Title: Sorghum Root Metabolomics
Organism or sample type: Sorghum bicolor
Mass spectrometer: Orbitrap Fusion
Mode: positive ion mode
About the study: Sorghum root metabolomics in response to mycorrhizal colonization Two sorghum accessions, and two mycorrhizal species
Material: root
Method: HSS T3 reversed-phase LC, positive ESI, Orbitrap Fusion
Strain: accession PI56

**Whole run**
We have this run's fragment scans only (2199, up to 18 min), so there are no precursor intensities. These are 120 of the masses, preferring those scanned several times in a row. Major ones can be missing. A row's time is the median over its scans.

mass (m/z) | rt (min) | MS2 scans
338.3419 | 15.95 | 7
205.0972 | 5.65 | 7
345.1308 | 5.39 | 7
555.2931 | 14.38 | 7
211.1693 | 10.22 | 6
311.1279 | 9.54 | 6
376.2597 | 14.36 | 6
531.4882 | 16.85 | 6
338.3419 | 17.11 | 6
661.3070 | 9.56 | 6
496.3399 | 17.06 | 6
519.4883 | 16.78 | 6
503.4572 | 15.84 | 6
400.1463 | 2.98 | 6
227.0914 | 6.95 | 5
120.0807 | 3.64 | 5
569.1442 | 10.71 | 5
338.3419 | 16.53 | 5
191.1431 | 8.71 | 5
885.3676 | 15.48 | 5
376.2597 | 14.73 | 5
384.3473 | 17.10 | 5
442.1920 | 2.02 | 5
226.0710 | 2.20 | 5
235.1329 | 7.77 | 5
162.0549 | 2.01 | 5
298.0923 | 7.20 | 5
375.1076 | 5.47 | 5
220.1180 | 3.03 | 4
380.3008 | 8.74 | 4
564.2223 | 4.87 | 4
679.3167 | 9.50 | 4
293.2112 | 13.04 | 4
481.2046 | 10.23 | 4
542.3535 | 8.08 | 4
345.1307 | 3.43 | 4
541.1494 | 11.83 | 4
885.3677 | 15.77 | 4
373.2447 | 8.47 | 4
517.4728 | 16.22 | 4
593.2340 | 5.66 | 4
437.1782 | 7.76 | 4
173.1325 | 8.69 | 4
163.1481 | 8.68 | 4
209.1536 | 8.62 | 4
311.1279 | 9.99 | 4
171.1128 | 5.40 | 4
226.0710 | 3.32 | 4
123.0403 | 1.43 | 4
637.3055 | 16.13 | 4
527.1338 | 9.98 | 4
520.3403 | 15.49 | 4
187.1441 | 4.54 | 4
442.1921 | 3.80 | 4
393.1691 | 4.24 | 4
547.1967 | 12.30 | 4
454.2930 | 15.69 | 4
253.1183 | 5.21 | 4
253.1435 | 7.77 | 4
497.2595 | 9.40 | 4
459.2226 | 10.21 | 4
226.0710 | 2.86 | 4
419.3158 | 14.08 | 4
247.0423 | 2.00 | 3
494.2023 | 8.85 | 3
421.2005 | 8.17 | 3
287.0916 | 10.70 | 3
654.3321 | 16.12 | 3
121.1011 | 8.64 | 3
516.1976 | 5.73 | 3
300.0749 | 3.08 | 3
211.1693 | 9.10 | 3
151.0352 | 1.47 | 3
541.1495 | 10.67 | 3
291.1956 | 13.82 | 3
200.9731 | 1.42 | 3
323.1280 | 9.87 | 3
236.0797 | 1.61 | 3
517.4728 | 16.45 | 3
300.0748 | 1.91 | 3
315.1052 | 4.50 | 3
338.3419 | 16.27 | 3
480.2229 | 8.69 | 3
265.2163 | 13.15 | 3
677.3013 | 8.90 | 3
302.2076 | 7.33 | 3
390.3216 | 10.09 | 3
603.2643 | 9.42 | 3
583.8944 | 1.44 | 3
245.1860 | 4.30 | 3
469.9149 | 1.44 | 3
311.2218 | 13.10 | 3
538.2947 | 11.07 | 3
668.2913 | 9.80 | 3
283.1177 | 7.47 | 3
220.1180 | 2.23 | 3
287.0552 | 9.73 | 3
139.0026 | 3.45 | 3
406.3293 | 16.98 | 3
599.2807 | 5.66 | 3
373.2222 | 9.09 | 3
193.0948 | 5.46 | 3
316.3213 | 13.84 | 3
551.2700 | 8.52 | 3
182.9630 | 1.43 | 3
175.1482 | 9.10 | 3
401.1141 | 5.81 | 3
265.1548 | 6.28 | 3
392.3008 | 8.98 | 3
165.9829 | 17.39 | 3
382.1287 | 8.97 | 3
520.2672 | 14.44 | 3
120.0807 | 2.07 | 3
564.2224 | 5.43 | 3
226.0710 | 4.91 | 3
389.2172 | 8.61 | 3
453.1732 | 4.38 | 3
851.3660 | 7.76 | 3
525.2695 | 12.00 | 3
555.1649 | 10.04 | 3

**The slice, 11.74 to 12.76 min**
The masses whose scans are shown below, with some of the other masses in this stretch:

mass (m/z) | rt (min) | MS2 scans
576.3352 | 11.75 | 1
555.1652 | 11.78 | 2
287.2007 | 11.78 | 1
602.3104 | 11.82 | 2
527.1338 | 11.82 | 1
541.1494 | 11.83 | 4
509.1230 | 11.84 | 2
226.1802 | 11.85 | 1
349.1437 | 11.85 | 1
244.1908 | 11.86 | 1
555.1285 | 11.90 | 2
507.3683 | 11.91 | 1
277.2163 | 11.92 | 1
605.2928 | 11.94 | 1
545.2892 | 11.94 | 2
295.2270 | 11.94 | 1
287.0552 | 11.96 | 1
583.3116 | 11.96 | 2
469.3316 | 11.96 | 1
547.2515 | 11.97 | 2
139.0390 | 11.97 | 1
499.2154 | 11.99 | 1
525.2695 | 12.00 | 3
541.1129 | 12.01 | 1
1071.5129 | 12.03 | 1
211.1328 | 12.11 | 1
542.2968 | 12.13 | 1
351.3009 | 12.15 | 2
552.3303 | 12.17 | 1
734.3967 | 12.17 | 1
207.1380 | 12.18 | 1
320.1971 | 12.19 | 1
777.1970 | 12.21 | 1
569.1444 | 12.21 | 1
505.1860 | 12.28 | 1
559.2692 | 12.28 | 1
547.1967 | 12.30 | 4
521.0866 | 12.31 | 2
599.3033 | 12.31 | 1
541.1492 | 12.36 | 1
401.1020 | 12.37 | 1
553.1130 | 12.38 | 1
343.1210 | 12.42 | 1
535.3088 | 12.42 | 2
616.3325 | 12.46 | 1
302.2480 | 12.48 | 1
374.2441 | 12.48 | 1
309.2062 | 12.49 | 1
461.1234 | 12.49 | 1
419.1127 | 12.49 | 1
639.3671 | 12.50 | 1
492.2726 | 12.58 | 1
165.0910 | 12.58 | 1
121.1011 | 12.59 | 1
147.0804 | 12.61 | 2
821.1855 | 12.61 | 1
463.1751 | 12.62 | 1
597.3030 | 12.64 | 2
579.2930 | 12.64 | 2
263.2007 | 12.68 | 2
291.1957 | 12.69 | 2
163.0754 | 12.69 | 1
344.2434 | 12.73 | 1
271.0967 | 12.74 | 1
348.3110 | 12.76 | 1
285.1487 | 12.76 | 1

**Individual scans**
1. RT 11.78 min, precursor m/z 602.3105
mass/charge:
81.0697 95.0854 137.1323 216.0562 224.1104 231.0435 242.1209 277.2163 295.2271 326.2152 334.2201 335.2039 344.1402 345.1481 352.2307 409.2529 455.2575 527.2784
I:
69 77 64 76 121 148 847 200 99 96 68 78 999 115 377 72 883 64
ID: By mass alone: 137.1323 C10H17+, 95.0854 C7H11+, 81.0697 C6H9+.

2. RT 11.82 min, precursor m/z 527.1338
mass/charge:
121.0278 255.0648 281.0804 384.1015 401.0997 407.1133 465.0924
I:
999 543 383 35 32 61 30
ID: Ion formula probably C30H23O9+. Estimated probability 0.74.
Peaks:
  281.0804 C17H13O4+
  255.0648 C15H11O4+
  121.0278 C7H5O2+

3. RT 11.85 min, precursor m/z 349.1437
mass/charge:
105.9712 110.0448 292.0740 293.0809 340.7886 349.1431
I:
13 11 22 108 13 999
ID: Ion formula probably C22H21O4+. This scan alone may not settle the call.

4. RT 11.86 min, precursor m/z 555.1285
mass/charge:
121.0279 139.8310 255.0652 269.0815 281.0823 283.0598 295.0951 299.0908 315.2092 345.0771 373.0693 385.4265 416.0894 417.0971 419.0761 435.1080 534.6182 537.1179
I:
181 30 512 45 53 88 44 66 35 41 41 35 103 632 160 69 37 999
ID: Ion formula probably C31H23O10+.

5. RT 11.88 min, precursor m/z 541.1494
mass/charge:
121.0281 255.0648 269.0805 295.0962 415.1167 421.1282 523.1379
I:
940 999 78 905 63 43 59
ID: Best formula C31H24O9 as [M+H]+; not identified further.
Peaks:
  523.1379 C31H23O8+ loss of H2O
  415.1167 C25H19O6+ loss of C6H6O3
  295.0962 C18H15O4+
  269.0805 C16H13O4+
  255.0648 C15H11O4+
  121.0281 C7H5O2+

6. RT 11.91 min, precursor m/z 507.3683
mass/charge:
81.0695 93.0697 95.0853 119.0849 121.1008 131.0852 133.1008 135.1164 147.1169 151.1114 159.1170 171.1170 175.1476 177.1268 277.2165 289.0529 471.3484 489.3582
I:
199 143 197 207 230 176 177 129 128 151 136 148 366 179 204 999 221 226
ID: The ion is C30H51O6+. Estimated probability 0.99.
Peaks:
  177.1268 C12H17O+
  175.1476 C13H19+
  171.1170 C13H15+
  159.1170 C12H15+
  151.1114 C10H15O+
  147.1169 C11H15+
  135.1164 C10H15+
  133.1008 C10H13+
  131.0852 C10H11+
  121.1008 C9H13+
  119.0849 C9H11+
  95.0853 C7H11+
  93.0697 C7H9+
  81.0695 C6H9+

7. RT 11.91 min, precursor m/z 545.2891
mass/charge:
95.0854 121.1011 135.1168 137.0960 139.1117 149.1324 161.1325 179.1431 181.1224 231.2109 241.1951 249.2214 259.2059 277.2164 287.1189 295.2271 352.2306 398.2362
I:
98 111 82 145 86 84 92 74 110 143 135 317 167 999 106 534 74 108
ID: Ion formula probably C26H45N2O8S+.

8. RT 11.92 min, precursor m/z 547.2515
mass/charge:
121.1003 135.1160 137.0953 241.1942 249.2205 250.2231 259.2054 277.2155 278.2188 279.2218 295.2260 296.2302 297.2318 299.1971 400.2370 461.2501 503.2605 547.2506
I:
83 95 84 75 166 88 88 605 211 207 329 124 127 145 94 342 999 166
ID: Ion formula probably C27H40NaO10+. Estimated probability 0.50.
Peaks:
  547.2506 C27H40NaO10+ (precursor)
  503.2605 C26H40NaO8+ loss of CO2
  461.2501 C24H38NaO7+ loss of C3H2O3
  299.1971 C18H28NaO2+
  295.2260 C18H31O3+
  277.2155 C18H29O2+
  259.2054 C18H27O+
  249.2205 C17H29O+
  241.1942 C18H25+
  137.0953 C9H13O+
  135.1160 C10H15+
  121.1003 C9H13+

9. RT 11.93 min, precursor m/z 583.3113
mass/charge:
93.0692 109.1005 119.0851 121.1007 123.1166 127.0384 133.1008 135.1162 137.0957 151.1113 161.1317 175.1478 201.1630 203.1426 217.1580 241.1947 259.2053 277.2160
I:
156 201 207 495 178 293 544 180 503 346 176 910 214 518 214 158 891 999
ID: Ion formula probably C30H47O11+. Estimated probability 0.81.
Peaks:
  277.2160 C18H29O2+
  259.2053 C18H27O+
  241.1947 C18H25+
  217.1580 C15H21O+
  203.1426 C14H19O+
  201.1630 C15H21+
  175.1478 C13H19+
  161.1317 C12H17+
  151.1113 C10H15O+
  137.0957 C9H13O+
  135.1162 C10H15+
  133.1008 C10H13+
  127.0384 C6H7O3+
  123.1166 C9H15+
  121.1007 C9H13+
  119.0851 C9H11+
  109.1005 C8H13+
  93.0692 C7H9+

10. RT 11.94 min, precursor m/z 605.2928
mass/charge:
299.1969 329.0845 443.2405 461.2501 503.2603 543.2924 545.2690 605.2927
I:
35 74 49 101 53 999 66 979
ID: Ion C30H46NaO11+, likely [M+Na]+ of C30H46O11; structure open. Estimated probability 0.97.
Peaks:
  605.2927 C30H46NaO11+ (precursor)
  545.2690 C28H42NaO9+ loss of C2H4O2
  543.2924 C29H44NaO8+ loss of CH2O3
  503.2603 C26H40NaO8+ loss of C4H6O3
  461.2501 C24H38NaO7+ loss of C6H8O4
  443.2405 C26H35O6+

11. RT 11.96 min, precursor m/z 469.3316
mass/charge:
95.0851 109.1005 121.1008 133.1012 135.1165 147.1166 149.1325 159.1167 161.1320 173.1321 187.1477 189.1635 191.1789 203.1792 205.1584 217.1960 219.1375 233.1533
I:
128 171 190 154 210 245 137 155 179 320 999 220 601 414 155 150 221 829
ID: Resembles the [M+H-H2O]+ spectrum of 3-O-acetyl-11-hydroxy-beta-boswellic acid (CC(=O)OC1CCC2(C)C(CCC3(C)C2C(O)C=C2C4C(C)C(C)CCC4(C)CCC23C)C1(C)C(=O)O, m/z 497.3625); the precursor differs by -C2H4. Ion formula C30H45O4+. The formula is firmer than the structure.
Peaks:
  233.1533 C15H21O2+
  219.1375 C14H19O2+
  203.1792 C15H23+
  191.1789 C14H23+
  189.1635 C14H21+
  187.1477 C14H19+
  173.1321 C13H17+
  161.1320 C12H17+
  159.1167 C12H15+
  149.1325 C11H17+
  147.1166 C11H15+
  135.1165 C10H15+
  133.1012 C10H13+
  121.1008 C9H13+
  109.1005 C8H13+
  95.0851 C7H11+

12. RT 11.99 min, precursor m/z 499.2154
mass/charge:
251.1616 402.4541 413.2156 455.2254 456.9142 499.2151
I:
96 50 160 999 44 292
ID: Ion C22H36NaO11+, likely [M+Na]+ of C22H36O11; structure open.

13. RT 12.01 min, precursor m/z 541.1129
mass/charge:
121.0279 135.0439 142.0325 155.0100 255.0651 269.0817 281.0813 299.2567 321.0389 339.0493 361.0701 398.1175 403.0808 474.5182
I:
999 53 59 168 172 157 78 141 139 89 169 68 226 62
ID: Ion C30H21O10+, likely [M+H]+ of C30H20O10; structure open. Estimated probability 0.82.
Peaks:
  403.0808 C23H15O7+ loss of C7H6O3
  361.0701 C21H13O6+ loss of C9H8O4
  339.0493 C18H11O7+
  255.0651 C15H11O4+
  135.0439 C8H7O2+
  121.0279 C7H5O2+

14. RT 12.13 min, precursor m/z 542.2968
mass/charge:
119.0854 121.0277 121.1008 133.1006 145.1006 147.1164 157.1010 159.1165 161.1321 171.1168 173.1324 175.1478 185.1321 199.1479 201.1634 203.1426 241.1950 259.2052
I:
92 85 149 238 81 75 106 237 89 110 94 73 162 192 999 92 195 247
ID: Ion C27H44NO10+, likely [M+NH4]+ of C27H40O10; structure open. Estimated probability 0.97.
Peaks:
  259.2052 C18H27O+
  241.1950 C18H25+
  203.1426 C14H19O+
  201.1634 C15H21+
  199.1479 C15H19+
  185.1321 C14H17+
  175.1478 C13H19+
  173.1324 C13H17+
  171.1168 C13H15+
  161.1321 C12H17+
  159.1165 C12H15+
  157.1010 C12H13+
  147.1164 C11H15+
  145.1006 C11H13+
  133.1006 C10H13+
  121.1008 C9H13+
  121.0277 C7H5O2+
  119.0854 C9H11+

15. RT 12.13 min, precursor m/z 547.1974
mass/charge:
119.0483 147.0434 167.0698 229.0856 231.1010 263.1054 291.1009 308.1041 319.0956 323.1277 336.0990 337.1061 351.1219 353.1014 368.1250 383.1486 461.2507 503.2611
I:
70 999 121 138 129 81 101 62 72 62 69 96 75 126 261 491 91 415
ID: Ion formula probably C31H31O9+. Estimated probability 0.74.
Peaks:
  383.1486 C22H23O6+ loss of C9H8O3
  368.1250 C21H20O6+•
  353.1014 C20H17O6+ loss of C11H14O3
  351.1219 C21H19O5+ loss of C10H12O4
  337.1061 C20H17O5+
  323.1277 C20H19O4+
  319.0956 C20H15O4+
  291.1009 C19H15O3+
  263.1054 C18H15O2+
  231.1010 C14H15O3+
  229.0856 C14H13O3+
  167.0698 C9H11O3+
  147.0434 C9H7O2+
  119.0483 C8H7O+

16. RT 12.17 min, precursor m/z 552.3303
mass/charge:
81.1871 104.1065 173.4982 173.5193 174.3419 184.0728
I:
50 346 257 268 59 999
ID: Ion formula probably C26H51NO9P+. Estimated probability 0.54.
Peaks:
  184.0728 C5H15NO4P+
  104.1065 C5H14NO+

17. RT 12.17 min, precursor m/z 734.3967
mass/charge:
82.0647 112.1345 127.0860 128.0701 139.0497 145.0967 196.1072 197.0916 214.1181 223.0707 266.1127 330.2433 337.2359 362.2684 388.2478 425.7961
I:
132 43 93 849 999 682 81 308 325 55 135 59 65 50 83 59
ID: Tentative formulas, best first: C36H56N5O11+ 0.10. By mass alone: 145.0967 C6H13N2O2+, 139.0497 C6H7N2O2+, 128.0701 C6H10NO2+, 127.0860 C6H11N2O+, 82.0647 C5H8N+.

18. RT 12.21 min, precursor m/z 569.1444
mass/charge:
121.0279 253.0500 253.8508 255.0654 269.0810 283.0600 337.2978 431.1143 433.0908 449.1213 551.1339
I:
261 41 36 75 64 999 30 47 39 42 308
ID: Ion C32H25O10+, likely [M+H]+ of C32H24O10; structure open. Estimated probability 0.85.
Peaks:
  449.1213 C25H21O8+ loss of C7H4O2
  283.0600 C16H11O5+
  121.0279 C7H5O2+

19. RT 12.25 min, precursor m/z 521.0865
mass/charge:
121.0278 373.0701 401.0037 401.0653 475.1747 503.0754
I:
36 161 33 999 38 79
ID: Ion formula probably C30H17O9+. Estimated probability 0.74.
Peaks:
  401.0653 C23H13O7+ loss of C7H4O2
  373.0701 C22H13O6+ loss of C8H4O3

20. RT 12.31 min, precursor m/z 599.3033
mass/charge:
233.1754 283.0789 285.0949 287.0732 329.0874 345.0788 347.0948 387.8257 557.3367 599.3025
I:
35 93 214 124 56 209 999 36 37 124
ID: Ion C28H48NaO12+, likely [M+Na]+ of C28H48O12; structure open.

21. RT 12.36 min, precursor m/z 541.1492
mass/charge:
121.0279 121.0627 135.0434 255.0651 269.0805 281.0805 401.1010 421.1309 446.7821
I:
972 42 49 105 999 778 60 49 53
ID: Tentative formulas, best first: C31H25O9+ 0.85. The first would be C31H24O9 as [M+H]+. Assuming C31H25O9+: fragments: 401.1010 C24H17O6+, 281.0805 C17H13O4+, 269.0805 C16H13O4+, 255.0651 C15H11O4+, 135.0434 C8H7O2+, 121.0279 C7H5O2+.

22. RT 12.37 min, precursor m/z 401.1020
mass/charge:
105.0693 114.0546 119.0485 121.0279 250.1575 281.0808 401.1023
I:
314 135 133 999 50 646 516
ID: Ion formula probably C24H17O6+. Estimated probability 0.51.
Peaks:
  401.1023 C24H17O6+ (precursor)
  281.0808 C17H13O4+ loss of C7H4O2
  121.0279 C7H5O2+
  119.0485 C8H7O+
  105.0693 C8H9+

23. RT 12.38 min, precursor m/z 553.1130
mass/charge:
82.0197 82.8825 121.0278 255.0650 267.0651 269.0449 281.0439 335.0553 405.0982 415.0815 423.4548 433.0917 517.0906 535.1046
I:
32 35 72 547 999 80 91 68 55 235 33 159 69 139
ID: Ion formula probably C31H21O10+. Estimated probability 0.60.
Peaks:
  517.0906 C31H17O8+ loss of 2 H2O
  281.0439 C16H9O5+
  267.0651 C16H11O4+
  255.0650 C15H11O4+
  121.0278 C7H5O2+

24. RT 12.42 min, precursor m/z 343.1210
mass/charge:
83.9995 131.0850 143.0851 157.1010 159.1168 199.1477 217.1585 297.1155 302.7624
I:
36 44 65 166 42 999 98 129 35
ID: Tentative formulas, best first: C16H23O6S+ 0.33. Neutral losses: CH2O2 to 297.1155. By mass alone: 157.1010 C12H13+, 143.0851 C11H11+.

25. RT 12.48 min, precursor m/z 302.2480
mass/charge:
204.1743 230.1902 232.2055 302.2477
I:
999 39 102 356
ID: The ion is C20H32NO+. Estimated probability 1.00.
Peaks:
  302.2477 C20H32NO+ (precursor)
  232.2055 C16H26N+ loss of C4H6O
  204.1743 C14H22N+ loss of C6H10O

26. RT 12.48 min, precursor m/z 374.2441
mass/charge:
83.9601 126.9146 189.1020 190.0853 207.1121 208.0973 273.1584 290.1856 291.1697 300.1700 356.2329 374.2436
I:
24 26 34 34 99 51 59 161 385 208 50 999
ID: The ion is C21H32N3O3+. Estimated probability 0.90.
Peaks:
  374.2436 C21H32N3O3+ (precursor)
  356.2329 C21H30N3O2+ loss of H2O
  300.1700 C17H22N3O2+ loss of C4H10O
  291.1697 C16H23N2O3+ loss of C5H9N
  290.1856 C16H24N3O2+ loss of C5H8O
  273.1584 C16H21N2O2+ loss of C5H11NO
  207.1121 C11H15N2O2+ loss of C10H17NO
  190.0853 C11H12NO2+ loss of C10H20N2O
  189.1020 C11H13N2O+ loss of C10H19NO2

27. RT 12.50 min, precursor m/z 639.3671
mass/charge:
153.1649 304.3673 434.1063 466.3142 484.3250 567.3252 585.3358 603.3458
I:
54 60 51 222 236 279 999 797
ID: Not annotated.

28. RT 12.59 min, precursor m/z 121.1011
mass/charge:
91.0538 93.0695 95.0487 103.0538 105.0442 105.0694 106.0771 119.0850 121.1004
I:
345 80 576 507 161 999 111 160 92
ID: The ion is C9H13+. Estimated probability 0.99.
Peaks:
  121.1004 C9H13+ (precursor)
  106.0771 C8H10+•
  105.0694 C8H9+ loss of CH4
  93.0695 C7H9+ loss of C2H4
  91.0538 C7H7+ loss of C2H6

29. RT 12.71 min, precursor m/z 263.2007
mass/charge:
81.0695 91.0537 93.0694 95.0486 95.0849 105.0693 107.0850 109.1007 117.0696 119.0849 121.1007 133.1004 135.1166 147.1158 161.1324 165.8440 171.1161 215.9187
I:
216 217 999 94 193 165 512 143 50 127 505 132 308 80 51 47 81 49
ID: The ion is C17H27O2+. Estimated probability 1.00.
Peaks:
  161.1324 C12H17+ loss of C5H10O2
  147.1158 C11H15+ loss of C6H12O2
  135.1166 C10H15+ loss of C7H12O2
  133.1004 C10H13+ loss of C7H14O2
  121.1007 C9H13+ loss of C8H14O2
  119.0849 C9H11+ loss of C8H16O2
  117.0696 C9H9+ loss of C8H18O2
  109.1007 C8H13+ loss of C9H14O2
  107.0850 C8H11+ loss of C9H16O2
  105.0693 C8H9+ loss of C9H18O2
  95.0849 C7H11+ loss of C10H16O2
  95.0486 C6H7O+ loss of C11H20O
  93.0694 C7H9+ loss of C10H18O2
  91.0537 C7H7+ loss of C10H20O2
  81.0695 C6H9+ loss of C11H18O2

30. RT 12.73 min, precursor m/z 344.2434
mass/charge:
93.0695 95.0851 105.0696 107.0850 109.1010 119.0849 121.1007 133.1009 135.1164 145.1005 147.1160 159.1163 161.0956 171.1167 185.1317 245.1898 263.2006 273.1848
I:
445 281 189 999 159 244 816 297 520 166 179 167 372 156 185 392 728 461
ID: Ion C18H34NO5+, likely [M+NH4]+ of C18H30O5; structure open. Estimated probability 0.97.
Peaks:
  273.1848 C18H25O2+
  263.2006 C17H27O2+
  245.1898 C17H25O+
  185.1317 C14H17+
  171.1167 C13H15+
  161.0956 C11H13O+
  159.1163 C12H15+
  147.1160 C11H15+
  145.1005 C11H13+
  135.1164 C10H15+
  133.1009 C10H13+
  121.1007 C9H13+
  119.0849 C9H11+
  109.1010 C8H13+
  107.0850 C8H11+
  105.0696 C8H9+
  95.0851 C7H11+
  93.0695 C7H9+

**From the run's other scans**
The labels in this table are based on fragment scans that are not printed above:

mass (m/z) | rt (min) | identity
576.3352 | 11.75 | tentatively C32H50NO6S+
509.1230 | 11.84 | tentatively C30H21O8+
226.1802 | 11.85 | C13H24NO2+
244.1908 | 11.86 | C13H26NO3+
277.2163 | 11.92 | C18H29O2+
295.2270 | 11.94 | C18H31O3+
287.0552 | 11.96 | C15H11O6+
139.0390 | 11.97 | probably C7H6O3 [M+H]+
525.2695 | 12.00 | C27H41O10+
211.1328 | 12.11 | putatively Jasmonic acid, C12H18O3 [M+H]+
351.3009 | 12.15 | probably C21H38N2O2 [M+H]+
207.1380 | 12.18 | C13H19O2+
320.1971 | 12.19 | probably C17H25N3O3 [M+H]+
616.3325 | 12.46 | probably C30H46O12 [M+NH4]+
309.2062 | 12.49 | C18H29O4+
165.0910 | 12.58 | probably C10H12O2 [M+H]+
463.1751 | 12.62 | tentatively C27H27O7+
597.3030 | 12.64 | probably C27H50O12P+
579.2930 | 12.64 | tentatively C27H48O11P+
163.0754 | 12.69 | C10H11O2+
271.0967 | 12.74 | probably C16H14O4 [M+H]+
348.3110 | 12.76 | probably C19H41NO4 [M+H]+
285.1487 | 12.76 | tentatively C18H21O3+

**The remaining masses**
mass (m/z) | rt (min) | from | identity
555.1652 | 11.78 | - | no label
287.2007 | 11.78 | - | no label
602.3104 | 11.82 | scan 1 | no label
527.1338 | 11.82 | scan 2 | tentatively C30H23O9+
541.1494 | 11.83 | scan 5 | probably C31H24O9 [M+H]+
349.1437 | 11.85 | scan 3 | tentatively C22H21O4+
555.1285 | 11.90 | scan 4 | tentatively C31H23O10+
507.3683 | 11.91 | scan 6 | C30H51O6+
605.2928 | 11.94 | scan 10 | probably C30H46O11 [M+Na]+
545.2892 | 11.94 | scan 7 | tentatively C26H45N2O8S+
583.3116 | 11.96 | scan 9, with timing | probably [M+H]+ of the molecule that gives 605.2928 (C30H46O11)
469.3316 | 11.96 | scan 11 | C30H45O4+
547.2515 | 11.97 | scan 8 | tentatively C27H40NaO10+
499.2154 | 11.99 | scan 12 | probably C22H36O11 [M+Na]+
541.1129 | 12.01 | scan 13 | probably C30H20O10 [M+H]+
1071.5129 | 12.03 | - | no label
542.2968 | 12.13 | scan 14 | probably C27H40O10 [M+NH4]+
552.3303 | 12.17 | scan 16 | tentatively C26H51NO9P+
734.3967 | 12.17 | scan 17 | no label
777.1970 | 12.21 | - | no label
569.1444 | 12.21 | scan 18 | probably C32H24O10 [M+H]+
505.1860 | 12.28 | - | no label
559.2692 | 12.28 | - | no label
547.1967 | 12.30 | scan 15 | tentatively C31H31O9+
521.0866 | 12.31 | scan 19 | tentatively C30H17O9+
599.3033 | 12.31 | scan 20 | probably C28H48O12 [M+Na]+
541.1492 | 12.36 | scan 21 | no label
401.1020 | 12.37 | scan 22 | tentatively C24H17O6+
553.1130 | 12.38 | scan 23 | tentatively C31H21O10+
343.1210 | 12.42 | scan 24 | no label
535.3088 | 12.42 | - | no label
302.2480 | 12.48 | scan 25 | C20H32NO+
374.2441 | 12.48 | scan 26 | C21H32N3O3+
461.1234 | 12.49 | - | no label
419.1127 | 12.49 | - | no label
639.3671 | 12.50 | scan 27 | no label
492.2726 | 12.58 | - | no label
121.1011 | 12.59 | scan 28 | C9H13+
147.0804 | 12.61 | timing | probably [M+H-H2O]+ of the molecule that gives 165.0910 (C10H12O2)
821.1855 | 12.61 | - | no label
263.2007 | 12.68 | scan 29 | C17H27O2+
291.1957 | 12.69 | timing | probably [M+H-2H2O]+ of the molecule that gives 344.2434 (C18H30O5)
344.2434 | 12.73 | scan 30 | probably C18H30O5 [M+NH4]+

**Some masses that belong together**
- At 11.94 min, 2 masses probably come from one molecule, C30H46O11: 605.2928 [M+Na]+ and 583.3116 [M+H]+.
- At 12.58 min, 2 masses probably come from one molecule, C10H12O2: 165.0910 [M+H]+ and 147.0804 [M+H-H2O]+.
- At 12.73 min, 2 masses probably come from one molecule, C18H30O5: 344.2434 [M+NH4]+ and 291.1957 [M+H-2H2O]+.